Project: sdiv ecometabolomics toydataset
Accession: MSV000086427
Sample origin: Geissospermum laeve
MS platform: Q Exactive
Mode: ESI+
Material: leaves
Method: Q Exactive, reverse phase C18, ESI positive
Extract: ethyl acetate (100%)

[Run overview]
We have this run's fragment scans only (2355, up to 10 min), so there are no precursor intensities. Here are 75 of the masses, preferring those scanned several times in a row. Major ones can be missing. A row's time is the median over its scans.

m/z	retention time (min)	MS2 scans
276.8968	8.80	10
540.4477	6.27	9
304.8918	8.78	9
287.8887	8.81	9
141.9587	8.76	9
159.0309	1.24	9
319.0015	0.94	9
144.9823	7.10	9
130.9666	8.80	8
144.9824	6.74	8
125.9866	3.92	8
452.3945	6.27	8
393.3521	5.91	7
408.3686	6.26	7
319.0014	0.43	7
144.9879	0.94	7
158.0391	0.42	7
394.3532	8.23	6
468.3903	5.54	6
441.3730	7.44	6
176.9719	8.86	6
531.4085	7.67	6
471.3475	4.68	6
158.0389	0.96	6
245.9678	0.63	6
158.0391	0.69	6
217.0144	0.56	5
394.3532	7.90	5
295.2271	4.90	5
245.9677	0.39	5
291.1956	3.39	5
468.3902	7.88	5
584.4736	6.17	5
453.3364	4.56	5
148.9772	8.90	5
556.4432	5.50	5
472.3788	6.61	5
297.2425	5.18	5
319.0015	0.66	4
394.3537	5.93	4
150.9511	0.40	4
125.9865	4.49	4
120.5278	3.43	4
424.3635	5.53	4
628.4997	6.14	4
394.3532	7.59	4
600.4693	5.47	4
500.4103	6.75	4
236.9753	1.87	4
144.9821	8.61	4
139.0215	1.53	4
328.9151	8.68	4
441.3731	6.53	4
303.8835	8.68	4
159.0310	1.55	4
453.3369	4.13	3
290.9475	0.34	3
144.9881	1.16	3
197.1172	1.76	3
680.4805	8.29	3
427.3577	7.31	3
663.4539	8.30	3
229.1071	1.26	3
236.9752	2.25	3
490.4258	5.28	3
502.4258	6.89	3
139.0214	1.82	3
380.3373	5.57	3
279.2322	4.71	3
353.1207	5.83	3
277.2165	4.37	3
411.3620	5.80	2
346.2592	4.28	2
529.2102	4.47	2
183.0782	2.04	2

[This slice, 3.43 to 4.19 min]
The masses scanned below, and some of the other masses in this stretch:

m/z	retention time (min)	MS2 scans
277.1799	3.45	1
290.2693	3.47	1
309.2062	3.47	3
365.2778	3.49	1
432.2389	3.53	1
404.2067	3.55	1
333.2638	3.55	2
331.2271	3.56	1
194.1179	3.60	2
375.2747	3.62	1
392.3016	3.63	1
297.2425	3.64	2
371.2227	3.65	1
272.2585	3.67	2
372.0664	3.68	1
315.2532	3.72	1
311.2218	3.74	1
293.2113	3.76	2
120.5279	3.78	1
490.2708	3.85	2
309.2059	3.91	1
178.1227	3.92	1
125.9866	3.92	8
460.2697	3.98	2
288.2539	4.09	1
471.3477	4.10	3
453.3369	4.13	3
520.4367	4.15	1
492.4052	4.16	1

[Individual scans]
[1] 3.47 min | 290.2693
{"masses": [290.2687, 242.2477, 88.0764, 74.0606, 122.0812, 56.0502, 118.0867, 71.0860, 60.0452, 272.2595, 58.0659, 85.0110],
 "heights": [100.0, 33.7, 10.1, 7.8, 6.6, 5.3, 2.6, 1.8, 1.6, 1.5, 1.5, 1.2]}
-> Composition C16H36NO3+; not identified further. Confidence 0.99.
Peak assignments: 290.2687 = precursor; 272.2595 = C16H34NO2+ loss of H2O; 242.2477 = C15H32NO+ loss of CH4O2; 122.0812 = C4H12NO3+ loss of C12H24; 118.0867 = C5H12NO2+ loss of C11H24O; 88.0764 = C4H10NO+; 74.0606 = C3H8NO+; 71.0860 = C5H11+; 60.0452 = C2H6NO+; 58.0659 = C3H8N+; 56.0502 = C3H6N+

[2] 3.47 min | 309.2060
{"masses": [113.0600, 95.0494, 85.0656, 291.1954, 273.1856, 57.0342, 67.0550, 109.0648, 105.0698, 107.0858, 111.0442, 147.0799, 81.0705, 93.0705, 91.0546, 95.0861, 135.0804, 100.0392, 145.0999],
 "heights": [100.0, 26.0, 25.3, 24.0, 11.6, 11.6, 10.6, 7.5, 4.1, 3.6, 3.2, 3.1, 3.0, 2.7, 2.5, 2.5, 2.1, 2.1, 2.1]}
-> Composition C18H29O4+; not identified further. Confidence 0.97.
Peak assignments: 291.1954 = C18H27O3+ loss of H2O; 273.1856 = C18H25O2+ loss of 2 H2O; 113.0600 = C6H9O2+ loss of C12H20O2; 109.0648 = C7H9O+; 105.0698 = C8H9+; 95.0494 = C6H7O+; 85.0656 = C5H9O+; 67.0550 = C5H7+; 57.0342 = C3H5O+

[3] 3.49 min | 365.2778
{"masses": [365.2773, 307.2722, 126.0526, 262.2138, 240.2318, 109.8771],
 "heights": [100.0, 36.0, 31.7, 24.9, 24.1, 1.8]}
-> [M+Na]+ of C19H38N2O3: Lauramidopropyl betaine, CCCCCCCCCCCC(=O)NCCC[N+](C)(C)CC(=O)[O-], or an isomer much like it. Confidence 0.94.
Peak assignments: 365.2773 = precursor; 307.2722 = C17H36N2NaO+ loss of C2H2O2; 262.2138 = C15H29NNaO+ loss of C4H9NO2; 240.2318 = C15H30NO+ loss of C4H8NNaO2; 126.0526 = C4H9NNaO2+

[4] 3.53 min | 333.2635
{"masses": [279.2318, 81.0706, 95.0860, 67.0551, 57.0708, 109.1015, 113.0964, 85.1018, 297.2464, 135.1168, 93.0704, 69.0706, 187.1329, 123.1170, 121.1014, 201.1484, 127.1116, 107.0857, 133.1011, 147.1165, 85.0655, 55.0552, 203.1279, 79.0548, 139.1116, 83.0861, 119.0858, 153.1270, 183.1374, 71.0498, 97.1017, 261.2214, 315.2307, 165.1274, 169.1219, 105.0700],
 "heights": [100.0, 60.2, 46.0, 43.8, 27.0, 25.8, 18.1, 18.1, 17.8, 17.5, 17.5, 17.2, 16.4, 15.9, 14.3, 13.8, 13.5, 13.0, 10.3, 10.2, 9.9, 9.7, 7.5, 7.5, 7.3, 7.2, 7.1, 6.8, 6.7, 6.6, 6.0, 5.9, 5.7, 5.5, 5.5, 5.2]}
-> Level 3: related to FA 18:1;O2, with +H2O (+18.0106 Da). Ion formula C18H37O5+. The formula is firmer than the structure.
Peak assignments: 279.2318 = C18H31O2+ loss of 3 H2O; 261.2214 = C18H29O+; 187.1329 = C10H19O3+ loss of C8H18O2; 183.1374 = C11H19O2+; 169.1219 = C10H17O2+; 165.1274 = C11H17O+; 153.1270 = C10H17O+; 147.1165 = C11H15+; 139.1116 = C9H15O+; 135.1168 = C10H15+; 133.1011 = C10H13+; 127.1116 = C8H15O+; 123.1170 = C9H15+; 121.1014 = C9H13+; 119.0858 = C9H11+; 113.0964 = C7H13O+; 109.1015 = C8H13+; 107.0857 = C8H11+; 97.1017 = C7H13+; 95.0860 = C7H11+; 93.0704 = C7H9+; 85.1018 = C6H13+; 85.0655 = C5H9O+; 83.0861 = C6H11+; 81.0706 = C6H9+; 79.0548 = C6H7+; 71.0498 = C4H7O+; 69.0706 = C5H9+; 67.0551 = C5H7+; 57.0708 = C4H9+; 55.0552 = C4H7+

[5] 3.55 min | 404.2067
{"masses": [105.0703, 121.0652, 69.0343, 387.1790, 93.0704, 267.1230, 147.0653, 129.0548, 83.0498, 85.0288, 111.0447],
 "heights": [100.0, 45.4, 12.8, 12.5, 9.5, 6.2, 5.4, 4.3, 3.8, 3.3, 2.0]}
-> Ion C22H30NO6+, likely [M+NH4]+ of C22H26O6; structure open. Confidence 0.97.
Peak assignments: 387.1790 = C22H27O6+ loss of NH3; 267.1230 = C14H19O5+ loss of C8H11NO; 147.0653 = C6H11O4+; 129.0548 = C6H9O3+; 121.0652 = C8H9O+; 105.0703 = C8H9+; 93.0704 = C7H9+; 69.0343 = C4H5O+
Structure candidates for C22H26O6 [M+NH4]+, most likely first: 0.47 Cc1ccc(C2OC3COC(c4ccc(C)cc4)OC3C(C(O)CO)O2)cc1; 0.09 Cc1ccc(C2OCC(C(O)C(O)C3COC(c4ccc(C)cc4)O3)O2)cc1; 0.04 Cc1ccccc1C1OC2COC(c3ccccc3C)OC2C(C(O)CO)O1; 0.03 Cc1ccc(C2OCC(C3OC(c4ccc(C)cc4)OC3C(O)CO)O2)cc1; 0.37 none of these

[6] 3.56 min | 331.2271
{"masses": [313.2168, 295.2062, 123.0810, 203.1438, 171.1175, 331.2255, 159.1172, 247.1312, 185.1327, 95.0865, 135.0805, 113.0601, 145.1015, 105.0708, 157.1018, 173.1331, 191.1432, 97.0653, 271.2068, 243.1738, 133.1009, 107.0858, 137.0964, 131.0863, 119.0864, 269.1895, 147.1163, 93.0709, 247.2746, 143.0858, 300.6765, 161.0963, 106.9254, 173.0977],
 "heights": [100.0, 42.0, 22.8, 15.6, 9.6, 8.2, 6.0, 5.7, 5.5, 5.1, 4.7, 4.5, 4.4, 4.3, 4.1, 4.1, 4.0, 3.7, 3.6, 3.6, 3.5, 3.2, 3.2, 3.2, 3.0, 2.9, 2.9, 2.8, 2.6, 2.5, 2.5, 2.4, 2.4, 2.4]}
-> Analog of 14 alpha-hydroxytestosterone (CC12CCC(=O)C=C1CCC1C2CCC2(C)C(O)CCC12O); mass difference +26.0157, +C2H2. Ion C21H31O3+, neutral C21H30O3. The formula is firmer than the structure.
Peak assignments: 331.2255 = precursor; 313.2168 = C21H29O2+ loss of H2O; 295.2062 = C21H27O+ loss of 2 H2O; 269.1895 = C19H25O+ loss of C2H6O2; 203.1438 = C14H19O+ loss of C7H12O2; 185.1327 = C14H17+ loss of C7H14O3; 173.1331 = C13H17+ loss of C8H14O3; 171.1175 = C13H15+ loss of C8H16O3; 161.0963 = C11H13O+ loss of C10H18O2; 159.1172 = C12H15+ loss of C9H16O3; 157.1018 = C12H13+ loss of C9H18O3; 147.1163 = C11H15+ loss of C10H16O3; 145.1015 = C11H13+ loss of C10H18O3; 143.0858 = C11H11+ loss of C10H20O3; 135.0805 = C9H11O+ loss of C12H20O2; 133.1009 = C10H13+ loss of C11H18O3; 131.0863 = C10H11+; 123.0810 = C8H11O+; 119.0864 = C9H11+; 107.0858 = C8H11+; 105.0708 = C8H9+; 97.0653 = C6H9O+; 95.0865 = C7H11+; 93.0709 = C7H9+

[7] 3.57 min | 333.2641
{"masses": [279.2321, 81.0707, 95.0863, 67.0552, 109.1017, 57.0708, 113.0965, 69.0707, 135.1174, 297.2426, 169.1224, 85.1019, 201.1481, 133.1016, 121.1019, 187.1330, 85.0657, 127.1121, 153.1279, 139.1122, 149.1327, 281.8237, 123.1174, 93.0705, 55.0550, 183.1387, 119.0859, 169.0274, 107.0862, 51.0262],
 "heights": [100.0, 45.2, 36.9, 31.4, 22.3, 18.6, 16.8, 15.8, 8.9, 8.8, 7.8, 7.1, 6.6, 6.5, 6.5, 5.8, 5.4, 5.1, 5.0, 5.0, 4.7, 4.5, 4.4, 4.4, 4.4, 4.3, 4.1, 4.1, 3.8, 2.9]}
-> Composition C18H37O5+; not identified further. Confidence 1.00. Likely class: Fatty Acyls.
Peak assignments: 297.2426 = C18H33O3+ loss of 2 H2O; 279.2321 = C18H31O2+ loss of 3 H2O; 201.1481 = C11H21O3+ loss of C7H16O2; 187.1330 = C10H19O3+ loss of C8H18O2; 183.1387 = C11H19O2+; 169.1224 = C10H17O2+; 153.1279 = C10H17O+; 149.1327 = C11H17+; 139.1122 = C9H15O+; 135.1174 = C10H15+; 133.1016 = C10H13+; 127.1121 = C8H15O+; 123.1174 = C9H15+; 121.1019 = C9H13+; 119.0859 = C9H11+; 113.0965 = C7H13O+; 109.1017 = C8H13+; 95.0863 = C7H11+; 93.0705 = C7H9+; 85.1019 = C6H13+; 85.0657 = C5H9O+; 81.0707 = C6H9+; 69.0707 = C5H9+; 67.0552 = C5H7+; 57.0708 = C4H9+; 55.0550 = C4H7+

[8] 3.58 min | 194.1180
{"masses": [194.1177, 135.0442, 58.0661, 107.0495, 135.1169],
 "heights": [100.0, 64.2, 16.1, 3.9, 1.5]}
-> Ion C11H16NO2+, likely [M]+ of C11H16NO2; structure open. Confidence 0.88.
Peak assignments: 194.1177 = precursor; 135.0442 = C8H7O2+ loss of C3H9N; 107.0495 = C7H7O+ loss of C4H9NO; 58.0661 = C3H8N+ loss of C8H8O2
Structure candidates for C11H16NO2 [M]+, most likely first: 0.57 (4-carboxyphenyl)methyl-trimethylazanium, C[N+](C)(C)Cc1ccc(C(=O)O)cc1; 0.06 (3-carboxyphenyl)methyl-trimethylazanium, C[N+](C)(C)Cc1cccc(C(=O)O)c1; 0.37 none of these

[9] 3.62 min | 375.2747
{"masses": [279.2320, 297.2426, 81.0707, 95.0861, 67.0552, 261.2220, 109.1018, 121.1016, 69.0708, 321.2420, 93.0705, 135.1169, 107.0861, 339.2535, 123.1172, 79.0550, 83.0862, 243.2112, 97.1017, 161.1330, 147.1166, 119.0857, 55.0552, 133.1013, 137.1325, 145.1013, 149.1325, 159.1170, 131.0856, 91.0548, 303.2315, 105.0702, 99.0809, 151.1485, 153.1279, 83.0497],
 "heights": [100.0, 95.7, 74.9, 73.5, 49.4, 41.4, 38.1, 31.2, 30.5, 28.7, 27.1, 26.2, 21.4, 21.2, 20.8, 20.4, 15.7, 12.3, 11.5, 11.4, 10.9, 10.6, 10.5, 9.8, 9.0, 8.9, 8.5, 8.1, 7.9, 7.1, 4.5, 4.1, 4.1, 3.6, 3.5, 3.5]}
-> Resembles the [M+CH3OH+H]+ spectrum of Nephromopsic acid (CCCCCCCCCCCCCC1OC(=O)C(C)C1C(=O)O, m/z 359.2792); the precursor differs by +O. That gives C19H34O5 ([M+CH3OH+H]+). The scaffold is a hypothesis.
Peak assignments: 339.2535 = C20H35O4+ loss of 2 H2O; 321.2420 = C20H33O3+ loss of 3 H2O; 297.2426 = C18H33O3+ loss of C2H6O3; 279.2320 = C18H31O2+; 261.2220 = C18H29O+; 161.1330 = C12H17+; 153.1279 = C10H17O+; 149.1325 = C11H17+; 147.1166 = C11H15+; 137.1325 = C10H17+; 135.1169 = C10H15+; 133.1013 = C10H13+; 123.1172 = C9H15+; 121.1016 = C9H13+; 119.0857 = C9H11+; 109.1018 = C8H13+; 107.0861 = C8H11+; 105.0702 = C8H9+; 99.0809 = C6H11O+; 97.1017 = C7H13+; 95.0861 = C7H11+; 93.0705 = C7H9+; 91.0548 = C7H7+; 83.0862 = C6H11+; 83.0497 = C5H7O+; 81.0707 = C6H9+; 79.0550 = C6H7+; 69.0708 = C5H9+; 67.0552 = C5H7+; 55.0552 = C4H7+

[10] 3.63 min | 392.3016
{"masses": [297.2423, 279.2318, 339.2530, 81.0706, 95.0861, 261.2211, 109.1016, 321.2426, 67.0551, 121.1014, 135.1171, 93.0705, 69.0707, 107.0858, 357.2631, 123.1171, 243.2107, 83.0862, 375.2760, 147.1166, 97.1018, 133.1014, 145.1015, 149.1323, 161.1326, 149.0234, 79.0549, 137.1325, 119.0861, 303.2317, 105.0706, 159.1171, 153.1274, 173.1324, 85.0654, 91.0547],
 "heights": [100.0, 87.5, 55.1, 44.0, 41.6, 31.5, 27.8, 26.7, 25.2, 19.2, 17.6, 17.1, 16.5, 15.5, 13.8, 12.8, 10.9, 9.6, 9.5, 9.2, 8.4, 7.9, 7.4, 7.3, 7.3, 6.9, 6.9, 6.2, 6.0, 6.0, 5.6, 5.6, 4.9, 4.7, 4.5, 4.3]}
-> Ion C20H42NO6+, likely [M+NH4]+ of C20H38O6; structure open. Confidence 0.98.
Peak assignments: 375.2760 = C20H39O6+ loss of NH3; 357.2631 = C20H37O5+ loss of H2O + NH3; 339.2530 = C20H35O4+ loss of 2 H2O + NH3; 321.2426 = C20H33O3+; 303.2317 = C20H31O2+; 297.2423 = C18H33O3+; 279.2318 = C18H31O2+; 261.2211 = C18H29O+; 243.2107 = C18H27+; 173.1324 = C13H17+; 161.1326 = C12H17+; 159.1171 = C12H15+; 153.1274 = C10H17O+; 149.1323 = C11H17+; 147.1166 = C11H15+; 145.1015 = C11H13+; 137.1325 = C10H17+; 135.1171 = C10H15+; 133.1014 = C10H13+; 123.1171 = C9H15+; 121.1014 = C9H13+; 119.0861 = C9H11+; 109.1016 = C8H13+; 107.0858 = C8H11+; 105.0706 = C8H9+; 97.1018 = C7H13+; 95.0861 = C7H11+; 93.0705 = C7H9+; 91.0547 = C7H7+; 85.0654 = C5H9O+; 83.0862 = C6H11+; 81.0706 = C6H9+; 79.0549 = C6H7+; 69.0707 = C5H9+; 67.0551 = C5H7+

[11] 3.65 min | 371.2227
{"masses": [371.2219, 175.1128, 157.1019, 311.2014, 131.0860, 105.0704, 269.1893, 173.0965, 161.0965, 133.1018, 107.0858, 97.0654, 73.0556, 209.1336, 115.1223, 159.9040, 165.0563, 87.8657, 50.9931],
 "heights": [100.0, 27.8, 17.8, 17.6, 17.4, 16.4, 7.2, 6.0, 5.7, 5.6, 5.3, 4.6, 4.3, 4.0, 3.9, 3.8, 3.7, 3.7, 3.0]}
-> Ion C23H31O4+, likely [M+H]+ of C23H30O4; structure open. Confidence 0.88. Likely class: Steroids and steroid derivatives.
Peak assignments: 371.2219 = precursor; 311.2014 = C21H27O2+ loss of C2H4O2; 269.1893 = C19H25O+ loss of C4H6O3; 209.1336 = C16H17+ loss of C7H14O4; 175.1128 = C12H15O+ loss of C11H16O3; 173.0965 = C12H13O+ loss of C11H18O3; 161.0965 = C11H13O+; 157.1019 = C12H13+; 133.1018 = C10H13+; 131.0860 = C10H11+; 107.0858 = C8H11+; 105.0704 = C8H9+; 97.0654 = C6H9O+

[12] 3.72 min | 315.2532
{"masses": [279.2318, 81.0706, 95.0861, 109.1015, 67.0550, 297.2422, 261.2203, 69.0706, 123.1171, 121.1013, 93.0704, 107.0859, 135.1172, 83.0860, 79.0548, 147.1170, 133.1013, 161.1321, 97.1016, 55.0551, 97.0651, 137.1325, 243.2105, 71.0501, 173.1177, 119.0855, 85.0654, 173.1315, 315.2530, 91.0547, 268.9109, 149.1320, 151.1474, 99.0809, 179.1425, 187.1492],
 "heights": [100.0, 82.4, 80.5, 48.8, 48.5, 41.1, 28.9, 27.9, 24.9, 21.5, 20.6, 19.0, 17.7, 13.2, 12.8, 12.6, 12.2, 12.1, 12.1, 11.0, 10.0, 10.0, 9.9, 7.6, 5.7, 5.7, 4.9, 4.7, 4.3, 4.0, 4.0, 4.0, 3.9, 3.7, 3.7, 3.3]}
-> Composition C18H35O4+; not identified further. Confidence 1.00.
Peak assignments: 315.2530 = precursor; 297.2422 = C18H33O3+ loss of H2O; 279.2318 = C18H31O2+ loss of 2 H2O; 261.2203 = C18H29O+ loss of 3 H2O; 243.2105 = C18H27+; 173.1177 = C9H17O3+ loss of C9H18O; 161.1321 = C12H17+; 149.1320 = C11H17+; 147.1170 = C11H15+; 137.1325 = C10H17+ loss of C8H18O4; 135.1172 = C10H15+; 133.1013 = C10H13+; 123.1171 = C9H15+ loss of C9H20O4; 121.1013 = C9H13+; 119.0855 = C9H11+; 109.1015 = C8H13+; 107.0859 = C8H11+; 97.1016 = C7H13+; 97.0651 = C6H9O+; 95.0861 = C7H11+; 93.0704 = C7H9+; 91.0547 = C7H7+; 85.0654 = C5H9O+; 83.0860 = C6H11+; 81.0706 = C6H9+; 79.0548 = C6H7+; 71.0501 = C4H7O+; 69.0706 = C5H9+; 67.0550 = C5H7+; 55.0551 = C4H7+

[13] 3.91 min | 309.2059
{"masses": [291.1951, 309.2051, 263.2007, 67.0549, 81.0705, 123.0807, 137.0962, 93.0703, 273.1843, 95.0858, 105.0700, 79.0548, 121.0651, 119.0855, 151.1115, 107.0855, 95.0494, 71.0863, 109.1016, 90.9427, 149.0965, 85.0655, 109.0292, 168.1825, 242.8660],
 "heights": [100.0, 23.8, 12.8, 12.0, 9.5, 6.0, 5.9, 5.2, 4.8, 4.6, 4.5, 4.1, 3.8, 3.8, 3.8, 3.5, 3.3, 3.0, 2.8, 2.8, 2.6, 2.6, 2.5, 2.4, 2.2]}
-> Composition C18H29O4+; not identified further. Confidence 0.99.
Peak assignments: 309.2051 = precursor; 291.1951 = C18H27O3+ loss of H2O; 273.1843 = C18H25O2+ loss of 2 H2O; 263.2007 = C17H27O2+ loss of CH2O2; 137.0962 = C9H13O+ loss of C9H16O3; 123.0807 = C8H11O+ loss of C10H18O3; 105.0700 = C8H9+; 95.0858 = C7H11+; 93.0703 = C7H9+; 81.0705 = C6H9+; 79.0548 = C6H7+; 67.0549 = C5H7+

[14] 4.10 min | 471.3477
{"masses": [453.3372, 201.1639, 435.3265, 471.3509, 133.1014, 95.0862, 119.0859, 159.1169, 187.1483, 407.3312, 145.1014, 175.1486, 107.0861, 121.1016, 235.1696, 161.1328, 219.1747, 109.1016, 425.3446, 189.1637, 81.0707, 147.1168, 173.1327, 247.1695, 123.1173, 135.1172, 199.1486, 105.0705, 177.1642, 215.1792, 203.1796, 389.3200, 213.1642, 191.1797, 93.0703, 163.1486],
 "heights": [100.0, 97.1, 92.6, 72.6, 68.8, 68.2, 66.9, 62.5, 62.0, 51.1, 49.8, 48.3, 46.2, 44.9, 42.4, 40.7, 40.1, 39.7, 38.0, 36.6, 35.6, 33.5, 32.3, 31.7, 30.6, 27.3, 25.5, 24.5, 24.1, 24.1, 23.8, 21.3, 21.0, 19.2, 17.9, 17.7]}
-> Ion C30H47O4+, likely [M+H]+ of C30H46O4; structure open. Confidence 0.73.
Peak assignments: 471.3509 = precursor; 453.3372 = C30H45O3+ loss of H2O; 435.3265 = C30H43O2+ loss of 2 H2O; 407.3312 = C29H43O+ loss of CH2O2 + H2O; 389.3200 = C29H41+; 247.1695 = C16H23O2+; 235.1696 = C15H23O2+; 219.1747 = C15H23O+; 215.1792 = C16H23+; 213.1642 = C16H21+; 203.1796 = C15H23+; 201.1639 = C15H21+; 199.1486 = C15H19+; 191.1797 = C14H23+; 189.1637 = C14H21+; 187.1483 = C14H19+; 177.1642 = C13H21+; 175.1486 = C13H19+; 173.1327 = C13H17+; 163.1486 = C12H19+; 161.1328 = C12H17+; 159.1169 = C12H15+; 147.1168 = C11H15+; 145.1014 = C11H13+; 135.1172 = C10H15+; 133.1014 = C10H13+; 123.1173 = C9H15+; 121.1016 = C9H13+; 119.0859 = C9H11+; 109.1016 = C8H13+; 107.0861 = C8H11+; 105.0705 = C8H9+; 95.0862 = C7H11+; 93.0703 = C7H9+; 81.0707 = C6H9+

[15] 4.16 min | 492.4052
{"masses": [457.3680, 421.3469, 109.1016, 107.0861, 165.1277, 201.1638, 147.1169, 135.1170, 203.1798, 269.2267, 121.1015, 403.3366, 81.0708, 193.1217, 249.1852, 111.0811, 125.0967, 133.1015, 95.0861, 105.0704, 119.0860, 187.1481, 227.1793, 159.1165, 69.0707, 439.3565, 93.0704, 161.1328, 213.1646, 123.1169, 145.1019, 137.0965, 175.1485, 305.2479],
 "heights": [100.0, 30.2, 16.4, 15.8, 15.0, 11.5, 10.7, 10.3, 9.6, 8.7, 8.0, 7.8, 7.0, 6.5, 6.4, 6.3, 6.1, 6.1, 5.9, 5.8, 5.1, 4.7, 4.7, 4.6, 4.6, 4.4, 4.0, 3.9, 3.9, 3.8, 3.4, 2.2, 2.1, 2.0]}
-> Ion C30H54NO4+, likely [M+NH4]+ of C30H50O4; structure open. Confidence 0.98.
Peak assignments: 457.3680 = C30H49O3+ loss of H2O + NH3; 439.3565 = C30H47O2+ loss of 2 H2O + NH3; 421.3469 = C30H45O+; 403.3366 = C30H43+; 269.2267 = C20H29+; 249.1852 = C16H25O2+; 227.1793 = C17H23+; 203.1798 = C15H23+; 201.1638 = C15H21+; 193.1217 = C12H17O2+; 187.1481 = C14H19+; 165.1277 = C11H17O+; 159.1165 = C12H15+; 147.1169 = C11H15+; 135.1170 = C10H15+; 133.1015 = C10H13+; 125.0967 = C8H13O+; 121.1015 = C9H13+; 119.0860 = C9H11+; 111.0811 = C7H11O+; 109.1016 = C8H13+; 107.0861 = C8H11+; 105.0704 = C8H9+; 95.0861 = C7H11+; 81.0708 = C6H9+; 69.0707 = C5H9+

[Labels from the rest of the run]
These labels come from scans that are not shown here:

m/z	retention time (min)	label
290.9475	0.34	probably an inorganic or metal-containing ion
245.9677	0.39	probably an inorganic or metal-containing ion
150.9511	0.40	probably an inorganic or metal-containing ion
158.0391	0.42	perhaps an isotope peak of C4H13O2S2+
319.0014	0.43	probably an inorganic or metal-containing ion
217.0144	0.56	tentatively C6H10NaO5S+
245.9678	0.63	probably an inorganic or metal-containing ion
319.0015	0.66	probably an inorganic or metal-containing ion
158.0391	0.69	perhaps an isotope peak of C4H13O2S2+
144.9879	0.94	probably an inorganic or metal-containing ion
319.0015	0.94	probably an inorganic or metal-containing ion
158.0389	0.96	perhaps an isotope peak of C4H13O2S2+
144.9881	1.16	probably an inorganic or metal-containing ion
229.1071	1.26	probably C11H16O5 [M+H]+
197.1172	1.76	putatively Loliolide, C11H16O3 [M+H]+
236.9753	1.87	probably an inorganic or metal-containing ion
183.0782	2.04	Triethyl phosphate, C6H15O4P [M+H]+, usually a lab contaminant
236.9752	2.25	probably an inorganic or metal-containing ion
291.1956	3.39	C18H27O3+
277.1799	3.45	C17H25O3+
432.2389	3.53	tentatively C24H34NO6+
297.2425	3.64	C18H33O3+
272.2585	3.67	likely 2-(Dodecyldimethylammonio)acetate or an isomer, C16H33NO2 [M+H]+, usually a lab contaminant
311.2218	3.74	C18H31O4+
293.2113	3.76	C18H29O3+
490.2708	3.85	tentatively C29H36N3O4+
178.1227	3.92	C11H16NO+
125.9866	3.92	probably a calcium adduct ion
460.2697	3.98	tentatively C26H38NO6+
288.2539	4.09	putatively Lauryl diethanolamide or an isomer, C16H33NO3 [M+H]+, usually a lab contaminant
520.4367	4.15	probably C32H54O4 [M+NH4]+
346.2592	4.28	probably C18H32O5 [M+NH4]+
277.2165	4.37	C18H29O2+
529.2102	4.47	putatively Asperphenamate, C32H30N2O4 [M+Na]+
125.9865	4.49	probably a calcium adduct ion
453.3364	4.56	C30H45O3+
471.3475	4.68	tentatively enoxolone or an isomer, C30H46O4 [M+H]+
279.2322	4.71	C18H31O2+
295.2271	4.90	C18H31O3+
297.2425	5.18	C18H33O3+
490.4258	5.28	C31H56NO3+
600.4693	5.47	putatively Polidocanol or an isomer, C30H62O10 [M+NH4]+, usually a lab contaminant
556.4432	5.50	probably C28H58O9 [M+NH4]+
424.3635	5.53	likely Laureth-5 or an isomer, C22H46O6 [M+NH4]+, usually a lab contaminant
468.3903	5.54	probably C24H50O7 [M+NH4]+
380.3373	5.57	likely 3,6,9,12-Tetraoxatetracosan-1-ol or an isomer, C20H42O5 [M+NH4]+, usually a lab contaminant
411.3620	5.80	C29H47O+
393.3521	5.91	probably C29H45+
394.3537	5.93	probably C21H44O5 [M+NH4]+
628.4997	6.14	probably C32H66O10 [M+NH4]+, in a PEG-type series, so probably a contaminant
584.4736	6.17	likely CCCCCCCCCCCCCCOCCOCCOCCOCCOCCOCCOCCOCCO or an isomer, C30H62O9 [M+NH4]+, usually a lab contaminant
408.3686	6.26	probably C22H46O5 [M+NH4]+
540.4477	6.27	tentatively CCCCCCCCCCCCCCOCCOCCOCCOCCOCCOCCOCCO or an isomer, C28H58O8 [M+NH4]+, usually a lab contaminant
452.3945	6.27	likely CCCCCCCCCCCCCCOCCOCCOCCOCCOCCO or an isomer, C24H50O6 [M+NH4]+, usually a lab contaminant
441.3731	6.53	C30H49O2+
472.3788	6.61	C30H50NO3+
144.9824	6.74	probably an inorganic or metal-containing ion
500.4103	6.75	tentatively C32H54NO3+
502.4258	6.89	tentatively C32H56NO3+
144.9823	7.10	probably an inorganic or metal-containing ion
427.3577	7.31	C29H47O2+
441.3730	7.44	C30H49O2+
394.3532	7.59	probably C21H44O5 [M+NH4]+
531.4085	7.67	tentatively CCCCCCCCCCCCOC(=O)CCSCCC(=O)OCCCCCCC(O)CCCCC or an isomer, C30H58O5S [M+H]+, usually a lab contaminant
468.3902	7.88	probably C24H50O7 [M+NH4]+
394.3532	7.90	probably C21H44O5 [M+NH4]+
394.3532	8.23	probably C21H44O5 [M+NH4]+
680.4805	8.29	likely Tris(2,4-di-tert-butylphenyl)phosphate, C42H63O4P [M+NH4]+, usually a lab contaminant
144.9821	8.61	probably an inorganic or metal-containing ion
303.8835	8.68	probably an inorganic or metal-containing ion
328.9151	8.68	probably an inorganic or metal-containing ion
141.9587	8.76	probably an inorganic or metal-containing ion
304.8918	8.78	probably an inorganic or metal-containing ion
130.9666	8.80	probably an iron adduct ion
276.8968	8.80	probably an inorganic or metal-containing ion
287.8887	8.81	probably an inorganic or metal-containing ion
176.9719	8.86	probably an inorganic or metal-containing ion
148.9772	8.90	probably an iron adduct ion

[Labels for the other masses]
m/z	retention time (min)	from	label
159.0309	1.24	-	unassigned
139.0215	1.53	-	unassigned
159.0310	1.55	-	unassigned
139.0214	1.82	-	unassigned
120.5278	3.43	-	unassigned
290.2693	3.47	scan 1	C16H36NO3+
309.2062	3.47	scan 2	C18H29O4+
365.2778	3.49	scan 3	Lauramidopropyl betaine or an isomer, C19H38N2O3 [M+Na]+, usually a lab contaminant
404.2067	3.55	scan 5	probably C22H26O6 [M+NH4]+
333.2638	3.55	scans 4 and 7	C18H37O5+
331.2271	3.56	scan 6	C21H31O3+
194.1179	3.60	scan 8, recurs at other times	probably C11H16NO2 [M]+ (perhaps background, or a peak's tail)
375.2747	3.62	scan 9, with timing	probably [M+H]+ of the molecule that gives 392.3016 (C20H38O6)
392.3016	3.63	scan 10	probably C20H38O6 [M+NH4]+
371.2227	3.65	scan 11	probably C23H30O4 [M+H]+
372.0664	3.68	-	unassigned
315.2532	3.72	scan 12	C18H35O4+
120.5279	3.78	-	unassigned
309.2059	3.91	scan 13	C18H29O4+
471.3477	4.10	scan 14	probably C30H46O4 [M+H]+
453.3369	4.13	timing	probably [M+H-H2O]+ of the molecule that gives 471.3477 (C30H46O4)
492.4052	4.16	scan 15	probably C30H50O4 [M+NH4]+
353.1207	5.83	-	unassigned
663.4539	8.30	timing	probably [M+H]+ of the molecule that gives 680.4805 (likely Tris(2,4-di-tert-butylphenyl)phosphate), usually a lab contaminant

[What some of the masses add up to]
- At 3.63 min, 2 masses probably come from one molecule, C20H38O6: 392.3016 [M+NH4]+ and 375.2747 [M+H]+.
- At 4.10 min, 2 masses probably come from one molecule, C30H46O4: 471.3477 [M+H]+ and 453.3369 [M+H-H2O]+.
- At 8.29 min, 2 masses probably come from one molecule, likely Tris(2,4-di-tert-butylphenyl)phosphate (C42H63O4P), usually a lab contaminant: 680.4805 [M+NH4]+ and 663.4539 [M+H]+.